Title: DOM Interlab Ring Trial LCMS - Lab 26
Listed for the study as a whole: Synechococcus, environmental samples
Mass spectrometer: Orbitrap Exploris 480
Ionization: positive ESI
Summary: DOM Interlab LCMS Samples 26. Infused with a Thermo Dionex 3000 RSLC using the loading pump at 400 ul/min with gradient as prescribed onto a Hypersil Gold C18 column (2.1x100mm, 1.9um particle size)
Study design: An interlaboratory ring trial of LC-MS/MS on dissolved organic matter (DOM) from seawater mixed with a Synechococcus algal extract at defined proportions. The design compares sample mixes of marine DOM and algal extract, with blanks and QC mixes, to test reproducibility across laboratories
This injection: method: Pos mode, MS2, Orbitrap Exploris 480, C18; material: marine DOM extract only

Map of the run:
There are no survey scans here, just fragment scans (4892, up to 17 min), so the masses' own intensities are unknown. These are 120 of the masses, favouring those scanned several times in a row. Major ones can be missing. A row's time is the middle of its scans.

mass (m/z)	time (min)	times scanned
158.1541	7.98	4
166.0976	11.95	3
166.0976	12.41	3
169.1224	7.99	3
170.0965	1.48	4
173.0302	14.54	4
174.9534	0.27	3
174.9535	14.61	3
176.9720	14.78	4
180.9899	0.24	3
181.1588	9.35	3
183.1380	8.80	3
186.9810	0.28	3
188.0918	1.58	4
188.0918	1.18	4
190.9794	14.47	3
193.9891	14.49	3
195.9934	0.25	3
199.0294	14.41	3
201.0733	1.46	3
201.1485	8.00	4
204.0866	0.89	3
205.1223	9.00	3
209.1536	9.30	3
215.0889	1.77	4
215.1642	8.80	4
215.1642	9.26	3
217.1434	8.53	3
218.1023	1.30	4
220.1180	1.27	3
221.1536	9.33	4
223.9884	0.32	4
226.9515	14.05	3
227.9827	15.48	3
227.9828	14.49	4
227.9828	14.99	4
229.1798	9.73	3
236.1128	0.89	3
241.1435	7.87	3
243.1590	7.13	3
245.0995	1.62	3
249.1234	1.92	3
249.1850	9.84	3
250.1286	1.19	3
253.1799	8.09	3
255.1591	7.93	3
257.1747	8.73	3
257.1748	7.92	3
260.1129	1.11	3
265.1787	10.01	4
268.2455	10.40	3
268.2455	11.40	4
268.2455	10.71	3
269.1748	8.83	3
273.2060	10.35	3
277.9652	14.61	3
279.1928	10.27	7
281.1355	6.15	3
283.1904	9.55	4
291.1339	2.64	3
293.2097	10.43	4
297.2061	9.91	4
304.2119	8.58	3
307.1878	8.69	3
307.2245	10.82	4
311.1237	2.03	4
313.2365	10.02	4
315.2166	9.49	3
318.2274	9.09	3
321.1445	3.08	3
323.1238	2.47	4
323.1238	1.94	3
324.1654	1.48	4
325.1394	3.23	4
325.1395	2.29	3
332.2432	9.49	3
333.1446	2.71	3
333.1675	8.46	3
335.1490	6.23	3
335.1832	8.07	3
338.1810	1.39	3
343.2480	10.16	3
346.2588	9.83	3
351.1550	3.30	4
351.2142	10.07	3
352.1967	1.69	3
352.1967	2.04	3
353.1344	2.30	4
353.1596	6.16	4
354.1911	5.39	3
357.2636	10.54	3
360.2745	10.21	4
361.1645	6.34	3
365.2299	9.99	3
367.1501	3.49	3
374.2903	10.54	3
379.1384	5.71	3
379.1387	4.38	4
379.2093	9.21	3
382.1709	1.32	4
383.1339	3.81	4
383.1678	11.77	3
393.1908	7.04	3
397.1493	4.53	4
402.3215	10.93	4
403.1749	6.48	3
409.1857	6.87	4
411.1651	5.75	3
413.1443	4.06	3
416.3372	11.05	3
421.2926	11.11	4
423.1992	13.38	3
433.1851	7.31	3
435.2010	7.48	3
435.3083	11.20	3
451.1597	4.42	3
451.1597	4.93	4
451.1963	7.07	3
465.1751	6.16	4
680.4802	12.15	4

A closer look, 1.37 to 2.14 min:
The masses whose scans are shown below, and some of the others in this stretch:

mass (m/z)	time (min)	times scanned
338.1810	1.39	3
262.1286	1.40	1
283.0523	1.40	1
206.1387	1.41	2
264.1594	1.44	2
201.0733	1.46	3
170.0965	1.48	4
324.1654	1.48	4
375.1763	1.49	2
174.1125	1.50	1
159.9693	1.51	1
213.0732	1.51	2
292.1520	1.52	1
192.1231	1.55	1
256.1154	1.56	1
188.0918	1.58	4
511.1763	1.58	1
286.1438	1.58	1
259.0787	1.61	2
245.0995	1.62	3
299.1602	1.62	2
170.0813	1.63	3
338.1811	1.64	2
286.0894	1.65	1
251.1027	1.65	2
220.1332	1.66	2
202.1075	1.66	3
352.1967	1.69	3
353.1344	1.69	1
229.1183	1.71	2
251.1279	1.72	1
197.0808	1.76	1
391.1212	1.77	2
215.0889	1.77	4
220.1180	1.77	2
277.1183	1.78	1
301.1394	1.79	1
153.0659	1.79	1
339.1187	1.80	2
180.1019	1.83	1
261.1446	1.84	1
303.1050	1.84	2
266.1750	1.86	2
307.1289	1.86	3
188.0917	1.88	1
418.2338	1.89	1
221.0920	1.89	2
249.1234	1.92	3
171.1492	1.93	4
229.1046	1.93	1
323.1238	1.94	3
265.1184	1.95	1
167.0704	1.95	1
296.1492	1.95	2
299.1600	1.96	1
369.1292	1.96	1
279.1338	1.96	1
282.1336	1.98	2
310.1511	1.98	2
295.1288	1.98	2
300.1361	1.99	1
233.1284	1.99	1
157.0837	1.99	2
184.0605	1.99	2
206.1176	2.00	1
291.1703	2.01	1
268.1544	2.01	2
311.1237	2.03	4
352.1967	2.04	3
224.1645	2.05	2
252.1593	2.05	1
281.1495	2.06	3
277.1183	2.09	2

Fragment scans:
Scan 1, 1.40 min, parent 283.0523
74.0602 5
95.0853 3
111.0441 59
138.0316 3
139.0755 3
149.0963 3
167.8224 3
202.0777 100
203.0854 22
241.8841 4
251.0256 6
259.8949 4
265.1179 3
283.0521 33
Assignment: Candidate ion formulas, none certain: C17H12ClO2+, score 0.85. Under C17H12ClO2+: fragments: 251.0256 C16H8ClO+, 111.0441 C6H7O2+. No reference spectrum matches.

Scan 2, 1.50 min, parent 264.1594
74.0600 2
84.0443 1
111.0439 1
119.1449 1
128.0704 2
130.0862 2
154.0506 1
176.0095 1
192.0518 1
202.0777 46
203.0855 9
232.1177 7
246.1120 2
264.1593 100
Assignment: Tentative composition C15H22NO3+. This spectrum alone may not be enough to confirm it.

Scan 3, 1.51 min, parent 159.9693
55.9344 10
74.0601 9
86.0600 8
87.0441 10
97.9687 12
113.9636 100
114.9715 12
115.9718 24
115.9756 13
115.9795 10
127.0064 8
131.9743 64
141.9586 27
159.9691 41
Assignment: Reads as inorganic or metal-containing ion. (p = 0.65)

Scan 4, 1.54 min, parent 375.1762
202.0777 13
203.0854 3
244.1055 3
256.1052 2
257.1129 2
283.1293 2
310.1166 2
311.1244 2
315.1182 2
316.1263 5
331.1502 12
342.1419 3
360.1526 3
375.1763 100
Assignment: Candidate ion formulas, none certain: C16H27N2O8+, score 0.60. If right, neutral C16H26N2O8, [M+H]+. Under C16H27N2O8+: assigned ions: 331.1502 C14H23N2O7+, 315.1182 C13H19N2O7+, 311.1244 C14H19N2O6+, 283.1293 C13H19N2O5+, 257.1129 C11H17N2O5+. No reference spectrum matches.

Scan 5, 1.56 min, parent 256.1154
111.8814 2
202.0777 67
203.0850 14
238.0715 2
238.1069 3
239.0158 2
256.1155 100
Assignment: Tentative composition C10H19NNaO5+. Another ion of the same compound would help confirm this.

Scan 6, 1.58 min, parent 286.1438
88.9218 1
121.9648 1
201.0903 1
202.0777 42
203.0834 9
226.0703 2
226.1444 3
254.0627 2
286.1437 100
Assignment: Tentative composition C17H20NO3+. (p = 0.59)

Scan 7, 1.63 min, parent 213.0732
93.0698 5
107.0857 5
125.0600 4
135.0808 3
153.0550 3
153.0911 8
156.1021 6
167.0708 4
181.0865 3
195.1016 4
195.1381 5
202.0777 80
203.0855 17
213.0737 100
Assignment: Tentative composition C8H14NaO5+. This spectrum alone may not be enough to confirm it.

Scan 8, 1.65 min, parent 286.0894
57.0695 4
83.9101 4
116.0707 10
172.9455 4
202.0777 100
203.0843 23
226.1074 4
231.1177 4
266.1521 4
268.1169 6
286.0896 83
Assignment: Tentative composition C10H17NNaO7+. Another ion of the same compound would help confirm this.

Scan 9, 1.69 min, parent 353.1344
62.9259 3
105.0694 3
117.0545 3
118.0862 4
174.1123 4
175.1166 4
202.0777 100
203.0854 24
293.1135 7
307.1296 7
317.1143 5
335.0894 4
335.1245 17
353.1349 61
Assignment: Tentative composition C16H21N2O7+. This spectrum alone may not be enough to confirm it.

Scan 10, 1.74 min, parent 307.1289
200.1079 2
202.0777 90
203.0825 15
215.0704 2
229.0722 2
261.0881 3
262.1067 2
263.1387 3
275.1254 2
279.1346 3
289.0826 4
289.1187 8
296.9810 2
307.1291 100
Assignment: Tentative composition C15H19N2O5+. This spectrum alone may not be enough to confirm it.

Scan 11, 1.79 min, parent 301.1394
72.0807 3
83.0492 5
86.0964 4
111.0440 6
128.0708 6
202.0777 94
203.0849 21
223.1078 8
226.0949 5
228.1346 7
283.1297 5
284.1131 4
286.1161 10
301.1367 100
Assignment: Fragments with one fitting formula: 128.0708 C6H10NO2+, 111.0440 C6H7O2+, 83.0492 C5H7O+. Formula: undetermined. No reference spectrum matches.

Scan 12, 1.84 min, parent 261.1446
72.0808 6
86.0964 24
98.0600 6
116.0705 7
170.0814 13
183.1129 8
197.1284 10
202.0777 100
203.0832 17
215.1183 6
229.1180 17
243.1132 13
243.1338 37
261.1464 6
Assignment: Ion C11H21N2O5+, likely [M+H]+ of C11H20N2O5; structure open.

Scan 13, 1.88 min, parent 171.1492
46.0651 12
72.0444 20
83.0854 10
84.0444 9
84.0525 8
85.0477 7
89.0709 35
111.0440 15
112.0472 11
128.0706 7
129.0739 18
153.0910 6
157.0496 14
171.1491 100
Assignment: Ion C9H19N2O+, likely [M+H]+ of C9H18N2O; structure open.

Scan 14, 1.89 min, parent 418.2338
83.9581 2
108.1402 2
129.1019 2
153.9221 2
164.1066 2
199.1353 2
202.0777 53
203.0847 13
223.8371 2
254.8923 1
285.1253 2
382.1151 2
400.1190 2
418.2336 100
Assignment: Candidate ion formulas, none certain: C22H32N3O5+, score 0.14. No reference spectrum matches.

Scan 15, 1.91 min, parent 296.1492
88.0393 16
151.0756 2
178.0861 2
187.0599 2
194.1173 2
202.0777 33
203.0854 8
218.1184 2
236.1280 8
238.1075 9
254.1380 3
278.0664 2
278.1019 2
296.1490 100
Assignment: Ion formula C15H22NO5+; adduct and structure open. This scan alone may not settle the call.

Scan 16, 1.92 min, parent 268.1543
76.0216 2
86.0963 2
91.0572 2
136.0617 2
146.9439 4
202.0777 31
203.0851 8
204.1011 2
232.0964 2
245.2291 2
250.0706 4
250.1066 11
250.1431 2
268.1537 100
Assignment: Tentative composition C14H22NO4+. Another ion of the same compound would help confirm this.

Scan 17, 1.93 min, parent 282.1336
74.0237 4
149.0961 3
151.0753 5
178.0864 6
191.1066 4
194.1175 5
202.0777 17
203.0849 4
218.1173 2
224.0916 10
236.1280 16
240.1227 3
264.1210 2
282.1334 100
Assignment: Ion C14H20NO5+, likely [M+H]+ of C14H19NO5; structure open. (p = 0.97).
Assigned peaks: 74.0237 C2H4NO2+; 149.0961 C10H13O+; 151.0753 C9H11O2+; 178.0864 C10H12NO2+; 191.1066 C12H15O2+ (C2H5NO3 lost); 194.1175 C11H16NO2+ (C3H4O3 lost); 218.1173 C13H16NO2+ (CH2O2 + H2O lost); 224.0916 C11H14NO4+ (C3H6O lost); 236.1280 C13H18NO3+ (CH2O2 lost); 240.1227 C12H18NO4+ (C2H2O lost); 282.1334 precursor

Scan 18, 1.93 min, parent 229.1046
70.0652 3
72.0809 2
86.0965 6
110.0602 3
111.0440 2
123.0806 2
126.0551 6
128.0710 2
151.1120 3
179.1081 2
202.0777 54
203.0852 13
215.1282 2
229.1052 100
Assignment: Fragments with one fitting formula: 110.0602 C6H8NO+, 86.0965 C5H12N+, 70.0652 C4H8N+. Formula: undetermined. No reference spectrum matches.

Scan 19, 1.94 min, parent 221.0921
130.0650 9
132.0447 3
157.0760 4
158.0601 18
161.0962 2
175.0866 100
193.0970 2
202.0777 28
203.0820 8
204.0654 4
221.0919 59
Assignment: Tentatively Oxindolylalanine, NC(CC1C(=O)Nc2ccccc21)C(=O)O (C11H12N2O3, [M+H]+). (p = 0.62).
Assigned peaks: 130.0650 C9H8N+ (C2H5NO3 lost); 158.0601 C10H8NO+ (CH5NO2 lost); 175.0866 C10H11N2O+ (CH2O2 lost); 221.0919 precursor
Possible structures for C11H12N2O3 [M+H]+ (probability): Oxindolylalanine, NC(CC1C(=O)Nc2ccccc21)C(=O)O, p=0.62; O=C(O)C1CC2c3ccccc3NOC2N1, p=0.04; 2-(3-amino-2-oxo-3,4-dihydro-1H-quinolin-4-yl)acetic acid, NC1C(=O)Nc2ccccc2C1CC(=O)O, p=0.04; O=C(O)C1CC2(O)c3ccccc3NC2N1, p=0.03; other, p=0.27

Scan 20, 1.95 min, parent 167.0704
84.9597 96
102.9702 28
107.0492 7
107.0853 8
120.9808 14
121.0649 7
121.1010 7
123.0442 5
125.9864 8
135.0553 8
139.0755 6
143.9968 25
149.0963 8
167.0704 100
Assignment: Ion C9H11O3+, likely [M+H]+ of C9H10O3; structure open. Much of the strong signal is not assigned to this ion.

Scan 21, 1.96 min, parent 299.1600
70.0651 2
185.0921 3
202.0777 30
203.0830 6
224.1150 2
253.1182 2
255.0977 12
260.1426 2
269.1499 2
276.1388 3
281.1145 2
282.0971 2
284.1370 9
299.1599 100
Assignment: Ion formula C14H23N2O5+; adduct and structure open.

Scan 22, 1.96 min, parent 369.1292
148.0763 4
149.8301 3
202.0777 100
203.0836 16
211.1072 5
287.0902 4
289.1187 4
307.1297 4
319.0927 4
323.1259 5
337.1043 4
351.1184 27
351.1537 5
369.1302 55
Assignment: Losses from the precursor: H2O to 351.1184. Candidate ion formulas, none certain: C16H21N2O8+, score 0.94. If right, neutral C16H20N2O8, [M+H]+. Under C16H21N2O8+: fragments: 351.1184 C16H19N2O7+, 211.1072 C10H15N2O3+, 148.0763 C9H10NO+. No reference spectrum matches.

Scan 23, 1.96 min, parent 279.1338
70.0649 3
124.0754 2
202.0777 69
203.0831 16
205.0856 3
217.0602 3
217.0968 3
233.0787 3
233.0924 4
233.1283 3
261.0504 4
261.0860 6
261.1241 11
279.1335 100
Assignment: Tentative composition C14H19N2O4+. This scan alone may not settle the call.

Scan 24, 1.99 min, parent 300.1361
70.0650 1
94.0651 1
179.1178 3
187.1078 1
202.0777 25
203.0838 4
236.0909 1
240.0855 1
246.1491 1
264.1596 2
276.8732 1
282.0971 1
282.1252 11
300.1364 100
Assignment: Losses from the precursor: H2O to 282.1252. Candidate ion formulas, none certain: C14H23NO4P+, score 0.87. If right, neutral C14H22NO4P, [M+H]+. Under C14H23NO4P+: peaks explained: 282.1252 C14H21NO3P+, 94.0651 C6H8N+, 70.0650 C4H8N+. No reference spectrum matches.

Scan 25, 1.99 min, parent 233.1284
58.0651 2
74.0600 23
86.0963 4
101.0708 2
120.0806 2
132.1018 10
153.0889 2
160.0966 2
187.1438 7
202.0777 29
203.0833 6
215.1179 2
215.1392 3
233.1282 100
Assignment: Tentative composition C13H17N2O2+.

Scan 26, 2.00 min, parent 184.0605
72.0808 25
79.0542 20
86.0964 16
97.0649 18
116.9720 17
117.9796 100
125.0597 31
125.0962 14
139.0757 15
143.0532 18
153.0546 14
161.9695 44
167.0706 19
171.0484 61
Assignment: Tentative composition C8H10NO4+. Much of the strong signal is not assigned to this ion.

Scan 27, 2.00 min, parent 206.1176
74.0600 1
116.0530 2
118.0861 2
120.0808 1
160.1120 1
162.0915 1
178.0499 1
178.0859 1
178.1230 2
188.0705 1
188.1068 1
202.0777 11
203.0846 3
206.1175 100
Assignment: Tentative composition C12H16NO2+. This spectrum alone may not be enough to confirm it.

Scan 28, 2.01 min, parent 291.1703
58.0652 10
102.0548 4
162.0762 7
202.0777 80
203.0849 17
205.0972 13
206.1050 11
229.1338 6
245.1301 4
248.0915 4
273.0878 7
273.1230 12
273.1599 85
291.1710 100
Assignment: Tentative composition C16H23N2O3+. This spectrum alone may not be enough to confirm it. (p = 0.64).
Assigned peaks: 58.0652 C3H8N+; 102.0548 C4H8NO2+; 205.0972 C11H13N2O2+ (C5H10O lost); 206.1050 C11H14N2O2+•; 229.1338 C14H17N2O+ (C2H6O2 lost); 273.1599 C16H21N2O2+ (H2O lost); 291.1710 precursor

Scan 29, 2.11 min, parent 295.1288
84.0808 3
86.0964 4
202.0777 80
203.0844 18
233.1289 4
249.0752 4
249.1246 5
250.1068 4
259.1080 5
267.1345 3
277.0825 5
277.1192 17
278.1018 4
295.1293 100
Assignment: Tentative composition C14H19N2O5+. Another ion of the same compound would help confirm this.

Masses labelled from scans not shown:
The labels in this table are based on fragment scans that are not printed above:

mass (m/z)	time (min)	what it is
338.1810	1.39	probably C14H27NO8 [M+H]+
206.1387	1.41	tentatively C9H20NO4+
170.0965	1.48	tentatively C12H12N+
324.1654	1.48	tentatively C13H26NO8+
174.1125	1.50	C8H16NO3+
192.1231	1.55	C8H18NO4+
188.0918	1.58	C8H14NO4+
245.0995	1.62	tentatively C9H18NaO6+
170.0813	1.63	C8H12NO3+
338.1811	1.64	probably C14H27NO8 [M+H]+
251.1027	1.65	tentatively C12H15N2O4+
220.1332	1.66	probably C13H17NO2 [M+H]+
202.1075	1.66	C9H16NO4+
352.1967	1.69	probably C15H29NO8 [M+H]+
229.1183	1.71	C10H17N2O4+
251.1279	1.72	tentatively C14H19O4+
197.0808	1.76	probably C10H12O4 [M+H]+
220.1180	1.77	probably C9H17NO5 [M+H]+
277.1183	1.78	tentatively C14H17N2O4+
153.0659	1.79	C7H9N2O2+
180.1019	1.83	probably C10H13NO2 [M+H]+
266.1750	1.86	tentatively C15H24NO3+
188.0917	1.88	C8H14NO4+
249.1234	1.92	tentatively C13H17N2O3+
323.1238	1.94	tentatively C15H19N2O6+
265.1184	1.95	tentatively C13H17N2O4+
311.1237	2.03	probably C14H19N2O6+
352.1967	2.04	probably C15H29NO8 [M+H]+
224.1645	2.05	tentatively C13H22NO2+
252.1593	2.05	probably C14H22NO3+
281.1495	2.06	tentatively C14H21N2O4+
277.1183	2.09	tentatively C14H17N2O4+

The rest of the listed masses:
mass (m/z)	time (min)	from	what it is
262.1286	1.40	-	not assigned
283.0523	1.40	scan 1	not assigned
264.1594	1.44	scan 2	tentatively C15H22NO3+
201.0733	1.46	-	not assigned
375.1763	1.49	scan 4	not assigned
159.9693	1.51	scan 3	probably an inorganic or metal-containing ion
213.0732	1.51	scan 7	tentatively C8H14NaO5+
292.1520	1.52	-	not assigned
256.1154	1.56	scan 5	tentatively C10H19NNaO5+
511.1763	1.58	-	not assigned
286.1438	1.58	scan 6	tentatively C17H20NO3+
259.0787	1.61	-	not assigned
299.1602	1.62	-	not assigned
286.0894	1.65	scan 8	tentatively C10H17NNaO7+
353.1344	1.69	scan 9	tentatively C16H21N2O7+
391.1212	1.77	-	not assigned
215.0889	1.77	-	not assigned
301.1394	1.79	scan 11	not assigned
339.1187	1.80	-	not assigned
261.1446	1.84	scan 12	probably C11H20N2O5 [M+H]+
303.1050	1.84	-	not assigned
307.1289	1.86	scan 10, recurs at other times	tentatively C15H19N2O5+ (perhaps background, or a peak's tail)
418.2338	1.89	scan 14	not assigned
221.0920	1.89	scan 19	tentatively Oxindolylalanine, C11H12N2O3 [M+H]+
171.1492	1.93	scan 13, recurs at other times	probably C9H18N2O [M+H]+ (perhaps background, or a peak's tail)
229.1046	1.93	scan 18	not assigned
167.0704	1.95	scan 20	probably C9H10O3 [M+H]+ (the spectrum may be mixed)
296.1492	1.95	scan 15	probably C15H22NO5+
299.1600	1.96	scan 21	probably C14H23N2O5+
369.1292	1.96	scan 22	not assigned
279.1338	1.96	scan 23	tentatively C14H19N2O4+
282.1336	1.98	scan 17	probably C14H19NO5 [M+H]+
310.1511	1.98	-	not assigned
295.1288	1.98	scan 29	tentatively C14H19N2O5+
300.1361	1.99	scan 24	not assigned
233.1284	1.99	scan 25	tentatively C13H17N2O2+
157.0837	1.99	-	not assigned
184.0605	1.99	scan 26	tentatively C8H10NO4+ (the spectrum may be mixed)
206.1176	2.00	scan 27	tentatively C12H16NO2+
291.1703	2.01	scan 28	tentatively C16H23N2O3+
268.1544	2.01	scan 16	tentatively C14H22NO4+